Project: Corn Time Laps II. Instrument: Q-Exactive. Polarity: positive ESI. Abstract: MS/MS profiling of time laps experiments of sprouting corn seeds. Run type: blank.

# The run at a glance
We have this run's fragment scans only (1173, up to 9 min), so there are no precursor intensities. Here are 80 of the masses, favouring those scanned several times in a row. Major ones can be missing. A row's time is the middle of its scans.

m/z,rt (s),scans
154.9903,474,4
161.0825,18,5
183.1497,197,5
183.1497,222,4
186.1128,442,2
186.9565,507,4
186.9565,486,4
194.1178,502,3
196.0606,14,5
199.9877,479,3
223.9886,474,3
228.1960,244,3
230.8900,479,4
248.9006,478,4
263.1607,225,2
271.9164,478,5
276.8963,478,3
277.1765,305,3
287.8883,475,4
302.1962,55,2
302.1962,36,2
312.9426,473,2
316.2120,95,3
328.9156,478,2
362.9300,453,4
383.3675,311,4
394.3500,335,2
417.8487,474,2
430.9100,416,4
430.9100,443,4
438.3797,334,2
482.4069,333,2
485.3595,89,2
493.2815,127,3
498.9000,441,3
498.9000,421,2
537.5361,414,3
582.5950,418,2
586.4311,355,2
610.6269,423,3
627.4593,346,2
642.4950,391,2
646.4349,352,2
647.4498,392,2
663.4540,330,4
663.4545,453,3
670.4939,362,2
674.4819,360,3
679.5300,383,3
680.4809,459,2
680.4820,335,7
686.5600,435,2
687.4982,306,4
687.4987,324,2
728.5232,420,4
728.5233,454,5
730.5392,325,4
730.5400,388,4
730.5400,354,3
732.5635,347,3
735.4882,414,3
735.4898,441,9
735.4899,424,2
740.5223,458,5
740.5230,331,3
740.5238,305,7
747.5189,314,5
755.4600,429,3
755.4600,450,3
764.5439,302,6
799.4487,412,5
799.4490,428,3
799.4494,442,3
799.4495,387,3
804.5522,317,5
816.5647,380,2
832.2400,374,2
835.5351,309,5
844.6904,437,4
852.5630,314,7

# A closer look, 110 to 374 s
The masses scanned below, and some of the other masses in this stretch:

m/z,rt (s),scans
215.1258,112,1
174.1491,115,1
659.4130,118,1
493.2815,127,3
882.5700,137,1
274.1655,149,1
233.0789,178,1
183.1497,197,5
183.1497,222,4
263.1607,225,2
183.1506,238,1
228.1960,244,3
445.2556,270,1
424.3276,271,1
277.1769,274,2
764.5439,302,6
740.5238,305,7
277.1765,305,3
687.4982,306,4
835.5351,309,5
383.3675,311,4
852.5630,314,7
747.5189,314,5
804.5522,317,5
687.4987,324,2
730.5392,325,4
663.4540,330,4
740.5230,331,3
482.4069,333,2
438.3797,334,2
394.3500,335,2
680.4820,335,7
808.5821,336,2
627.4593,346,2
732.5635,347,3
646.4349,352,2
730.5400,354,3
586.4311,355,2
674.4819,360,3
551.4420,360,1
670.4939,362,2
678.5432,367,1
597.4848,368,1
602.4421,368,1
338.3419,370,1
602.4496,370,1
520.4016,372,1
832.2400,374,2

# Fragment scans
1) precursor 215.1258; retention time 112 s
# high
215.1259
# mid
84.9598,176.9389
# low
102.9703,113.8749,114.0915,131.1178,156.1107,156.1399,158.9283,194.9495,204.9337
Likely inorganic or metal-containing ion.

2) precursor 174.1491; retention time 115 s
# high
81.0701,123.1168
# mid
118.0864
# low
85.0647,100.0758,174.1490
Ion formula C9H20NO2+; adduct and structure open.

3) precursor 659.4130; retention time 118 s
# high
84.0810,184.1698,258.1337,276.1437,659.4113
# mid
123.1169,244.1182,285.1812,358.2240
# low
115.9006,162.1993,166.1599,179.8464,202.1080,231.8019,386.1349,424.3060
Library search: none. Ranked ion formulas (unconfirmed): C33H59N2O11+, score 0.18. Low-mass fragments fit 166.1599 C11H20N+, 123.1169 C9H15+, 84.0810 C5H10N+.

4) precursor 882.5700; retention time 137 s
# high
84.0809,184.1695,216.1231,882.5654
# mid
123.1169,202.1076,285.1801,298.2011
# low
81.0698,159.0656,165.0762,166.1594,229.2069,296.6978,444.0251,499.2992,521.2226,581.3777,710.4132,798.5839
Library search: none. No formula scored well. Low-mass fragments fit 166.1594 C11H20N+, 123.1169 C9H15+, 84.0809 C5H10N+, 81.0698 C6H9+.

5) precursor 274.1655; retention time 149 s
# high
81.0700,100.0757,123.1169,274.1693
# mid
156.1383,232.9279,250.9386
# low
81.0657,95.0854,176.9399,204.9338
Likely formula C13H23NO5 ([M+H]+, ion C13H24NO5+).
Chance of each structure for C13H23NO5 [M+H]+:
- CC1(C)CC(OC(=O)CCC(=O)O)CC(C)(C)N1O (0.28)
- CC(C(=O)O)C(=O)OC1CC(C)(C)N(O)C(C)(C)C1 (0.09)
- CC1(C)CCC(OC(=O)CCC(=O)O)C(C)(C)N1O (0.05)
- CC1(C)CC(O)CC(C)(C)N1OC(=O)CCC(=O)O (0.04)
- 1-O-ethyl 2-O-(1-hydroxy-2,2,6,6-tetramethylpiperidin-4-yl), CCOC(=O)C(=O)OC1CC(C)(C)N(O)C(C)(C)C1 (0.04)
- other (0.50)
Assigned peaks:
- 81.0700 = C6H9+ loss of C7H15NO5
- 95.0854 = C7H11+ loss of C6H13NO5
- 100.0757 = C5H10NO+ loss of C8H14O4
- 123.1169 = C9H15+ loss of C4H9NO5
- 156.1383 = C9H18NO+ loss of C4H6O4

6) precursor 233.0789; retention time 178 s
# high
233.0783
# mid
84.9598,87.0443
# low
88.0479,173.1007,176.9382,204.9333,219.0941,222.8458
Ion formula probably C11H14NaO4+.

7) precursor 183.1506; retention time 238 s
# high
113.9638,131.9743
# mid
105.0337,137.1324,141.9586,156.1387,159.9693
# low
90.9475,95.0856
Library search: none. No formula scored well. Losses from the precursor: HCN to 156.1387. Low-mass fragments fit 156.1387 C9H18NO+, 137.1324 C10H17+, 95.0856 C7H11+.

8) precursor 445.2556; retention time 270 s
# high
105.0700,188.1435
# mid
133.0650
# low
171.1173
Ion formula probably C21H42KO7+. Another ion of the same compound would help confirm this. Some main peaks are unassigned, so the spectrum may be mixed.

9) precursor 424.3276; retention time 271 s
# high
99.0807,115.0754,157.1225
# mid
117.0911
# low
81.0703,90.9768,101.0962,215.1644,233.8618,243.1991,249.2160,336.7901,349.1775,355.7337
Tentatively C=CCOCC(C)OCC(C)OCC(C)OCC(C)OCC(C)OCC(C)O (C21H42O7, [M+NH4]+). Likely class: Organooxygen compounds.
Chance of each structure for C21H42O7 [M+NH4]+:
- C=CCOCC(C)OCC(C)OCC(C)OCC(C)OCC(C)OCC(C)O (0.60)
- other (0.40)
Assigned peaks:
- 81.0703 = C6H9+
- 99.0807 = C6H11O+
- 101.0962 = C6H13O+
- 115.0754 = C6H11O2+
- 117.0911 = C6H13O2+
- 157.1225 = C9H17O2+
- 215.1644 = C12H23O3+

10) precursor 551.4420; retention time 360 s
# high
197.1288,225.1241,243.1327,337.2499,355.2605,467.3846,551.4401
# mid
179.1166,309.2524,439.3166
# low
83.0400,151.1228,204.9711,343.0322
Ion formula probably C32H59N2O5+. Likely class: Carboxylic acids and derivatives.
Assigned peaks:
- 151.1228 = C9H15N2+
- 197.1288 = C10H17N2O2+
- 225.1241 = C11H17N2O3+
- 337.2499 = C19H33N2O3+
- 355.2605 = C19H35N2O4+ loss of C13H24O
- 439.3166 = C24H43N2O5+ loss of C8H16
- 467.3846 = C27H51N2O4+ loss of C5H8O
- 551.4401 = C32H59N2O5+ (precursor)

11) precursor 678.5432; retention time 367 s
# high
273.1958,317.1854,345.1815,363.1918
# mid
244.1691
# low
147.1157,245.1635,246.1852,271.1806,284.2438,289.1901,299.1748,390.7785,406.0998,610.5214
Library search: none. Ranked ion formulas (unconfirmed): C39H72N3O6+, score 0.10.

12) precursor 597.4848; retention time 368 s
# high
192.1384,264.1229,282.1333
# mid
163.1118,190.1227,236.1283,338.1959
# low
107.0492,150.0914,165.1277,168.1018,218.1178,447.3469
Ion formula probably C34H65N2O6+. Another ion of the same compound would help confirm this.
Assigned peaks:
- 107.0492 = C7H7O+
- 150.0914 = C9H12NO+
- 163.1118 = C11H15O+
- 165.1277 = C11H17O+
- 168.1018 = C9H14NO2+
- 190.1227 = C12H16NO+
- 192.1384 = C12H18NO+
- 218.1178 = C13H16NO2+
- 236.1283 = C13H18NO3+
- 264.1229 = C14H18NO4+
- 282.1333 = C14H20NO5+

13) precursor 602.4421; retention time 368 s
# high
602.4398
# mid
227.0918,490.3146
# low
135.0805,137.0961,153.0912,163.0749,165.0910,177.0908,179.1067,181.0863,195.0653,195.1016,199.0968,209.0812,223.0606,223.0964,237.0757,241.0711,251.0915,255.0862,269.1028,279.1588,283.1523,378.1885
Ion formula probably C34H61NNaO6+. This scan alone may not settle the call.
Assigned peaks:
- 135.0805 = C9H11O+
- 137.0961 = C9H13O+
- 153.0912 = C9H13O2+
- 163.0749 = C10H11O2+
- 165.0910 = C10H13O2+
- 177.0908 = C11H13O2+
- 179.1067 = C11H15O2+
- 181.0863 = C10H13O3+
- 195.0653 = C10H11O4+
- 195.1016 = C11H15O3+
- 199.0968 = C10H15O4+
- 209.0812 = C11H13O4+
- 223.0606 = C11H11O5+
- 223.0964 = C12H15O4+
- 227.0918 = C11H15O5+
- 237.0757 = C12H13O5+
- 241.0711 = C11H13O6+
- 251.0915 = C13H15O5+
- 255.0862 = C12H15O6+
- 269.1028 = C13H17O6+
- 279.1588 = C16H23O4+
- 283.1523 = C13H24NaO5+
- 378.1885 = C18H29NNaO6+
- 490.3146 = C26H45NNaO6+ loss of C8H16
- 602.4398 = C34H61NNaO6+ (precursor)

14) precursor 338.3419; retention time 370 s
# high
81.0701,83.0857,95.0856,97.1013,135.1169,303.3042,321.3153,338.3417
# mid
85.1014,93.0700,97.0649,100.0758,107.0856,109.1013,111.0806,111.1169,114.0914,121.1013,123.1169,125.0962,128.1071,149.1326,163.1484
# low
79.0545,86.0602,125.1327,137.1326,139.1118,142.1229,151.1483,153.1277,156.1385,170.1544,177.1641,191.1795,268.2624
Likely formula C22H43NO ([M+H]+, ion C22H44NO+). Likely class: Fatty Acyls.
Assigned peaks:
- 79.0545 = C6H7+
- 81.0701 = C6H9+
- 83.0857 = C6H11+
- 85.1014 = C6H13+
- 86.0602 = C4H8NO+
- 93.0700 = C7H9+
- 95.0856 = C7H11+
- 97.0649 = C6H9O+
- 97.1013 = C7H13+
- 100.0758 = C5H10NO+
- 107.0856 = C8H11+
- 109.1013 = C8H13+
- 111.0806 = C7H11O+
- 111.1169 = C8H15+
- 114.0914 = C6H12NO+
- 121.1013 = C9H13+
- 123.1169 = C9H15+
- 125.0962 = C8H13O+
- 125.1327 = C9H17+
- 128.1071 = C7H14NO+
- 135.1169 = C10H15+
- 137.1326 = C10H17+
- 139.1118 = C9H15O+ loss of C13H29N
- 142.1229 = C8H16NO+ loss of C14H28
- 149.1326 = C11H17+
- 151.1483 = C11H19+ loss of C11H25NO
- 153.1277 = C10H17O+ loss of C12H27N
- 156.1385 = C9H18NO+ loss of C13H26
- 163.1484 = C12H19+
- 170.1544 = C10H20NO+ loss of C12H24
- 177.1641 = C13H21+
- 303.3042 = C22H39+ loss of H2O + NH3
- 321.3153 = C22H41O+ loss of NH3
- 338.3417 = C22H44NO+ (precursor)

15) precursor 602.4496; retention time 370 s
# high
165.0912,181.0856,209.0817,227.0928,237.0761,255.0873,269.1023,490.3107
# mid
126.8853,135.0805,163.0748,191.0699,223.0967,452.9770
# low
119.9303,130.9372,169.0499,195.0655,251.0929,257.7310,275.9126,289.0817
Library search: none. No formula scored well. Low-mass fragments fit 169.0499 C8H9O4+, 135.0805 C9H11O+.

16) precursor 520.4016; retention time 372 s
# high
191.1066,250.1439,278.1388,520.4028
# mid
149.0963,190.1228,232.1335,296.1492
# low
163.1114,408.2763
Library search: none. Ranked ion formulas (unconfirmed): C31H54NO5+, score 0.76. Under C31H54NO5+: peaks explained: 408.2763 C23H38NO5+, 296.1492 C15H22NO5+, 278.1388 C15H20NO4+, 250.1439 C14H20NO3+, 232.1335 C14H18NO2+, 191.1066 C12H15O2+, 190.1228 C12H16NO+, 163.1114 C11H15O+, 149.0963 C10H13O+.

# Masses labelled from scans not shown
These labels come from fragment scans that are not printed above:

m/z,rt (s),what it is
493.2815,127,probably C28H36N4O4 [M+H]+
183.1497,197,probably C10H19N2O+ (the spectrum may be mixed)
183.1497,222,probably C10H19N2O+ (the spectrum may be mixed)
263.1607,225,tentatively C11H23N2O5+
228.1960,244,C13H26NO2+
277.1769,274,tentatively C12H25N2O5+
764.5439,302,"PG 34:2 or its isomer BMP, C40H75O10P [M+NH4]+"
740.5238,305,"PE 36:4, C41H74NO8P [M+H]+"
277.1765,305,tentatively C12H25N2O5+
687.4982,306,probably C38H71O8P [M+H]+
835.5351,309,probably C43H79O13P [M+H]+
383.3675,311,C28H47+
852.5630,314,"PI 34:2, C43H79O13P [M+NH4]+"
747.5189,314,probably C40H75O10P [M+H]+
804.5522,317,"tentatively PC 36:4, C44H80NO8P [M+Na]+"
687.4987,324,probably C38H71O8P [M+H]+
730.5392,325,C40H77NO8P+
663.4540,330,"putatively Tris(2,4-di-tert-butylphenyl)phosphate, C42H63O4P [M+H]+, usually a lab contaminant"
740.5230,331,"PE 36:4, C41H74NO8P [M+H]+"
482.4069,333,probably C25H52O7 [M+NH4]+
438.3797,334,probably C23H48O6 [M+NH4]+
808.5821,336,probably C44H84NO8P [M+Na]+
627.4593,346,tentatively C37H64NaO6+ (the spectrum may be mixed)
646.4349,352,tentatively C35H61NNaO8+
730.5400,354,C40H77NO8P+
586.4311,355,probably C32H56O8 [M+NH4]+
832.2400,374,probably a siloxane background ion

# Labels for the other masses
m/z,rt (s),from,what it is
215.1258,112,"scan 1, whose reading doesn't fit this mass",unknown
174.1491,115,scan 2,probably C9H20NO2+
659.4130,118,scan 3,unknown
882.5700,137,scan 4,unknown
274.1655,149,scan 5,probably C13H23NO5 [M+H]+
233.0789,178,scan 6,tentatively C11H14NaO4+
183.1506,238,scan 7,unknown
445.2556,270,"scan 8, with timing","probably [M+K]+ of the molecule that gives 424.3276 (tentatively C=CCOCC(C)OCC(C)OCC(C)OCC(C)OCC(C)OCC(C)O), usually a lab contaminant"
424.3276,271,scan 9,"tentatively C=CCOCC(C)OCC(C)OCC(C)OCC(C)OCC(C)OCC(C)O, C21H42O7 [M+NH4]+, usually a lab contaminant"
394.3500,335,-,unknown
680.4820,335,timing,"probably [M+NH4]+ of the molecule that gives 663.4540 (putatively Tris(2,4-di-tert-butylphenyl)phosphate), usually a lab contaminant"
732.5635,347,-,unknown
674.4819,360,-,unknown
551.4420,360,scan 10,tentatively C32H59N2O5+
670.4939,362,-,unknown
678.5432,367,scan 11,unknown
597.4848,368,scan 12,tentatively C34H65N2O6+
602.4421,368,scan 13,tentatively C34H61NNaO6+
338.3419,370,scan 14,probably C22H43NO [M+H]+
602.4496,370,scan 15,unknown
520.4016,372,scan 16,unknown

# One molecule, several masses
- At 271 s, 2 masses probably come from one molecule, tentatively C=CCOCC(C)OCC(C)OCC(C)OCC(C)OCC(C)OCC(C)O (C21H42O7), usually a lab contaminant: 424.3276 [M+NH4]+ and 445.2556 [M+K]+.
- At 330 s, 2 masses probably come from one molecule, putatively Tris(2,4-di-tert-butylphenyl)phosphate (C42H63O4P), usually a lab contaminant: 663.4540 [M+H]+ and 680.4820 [M+NH4]+.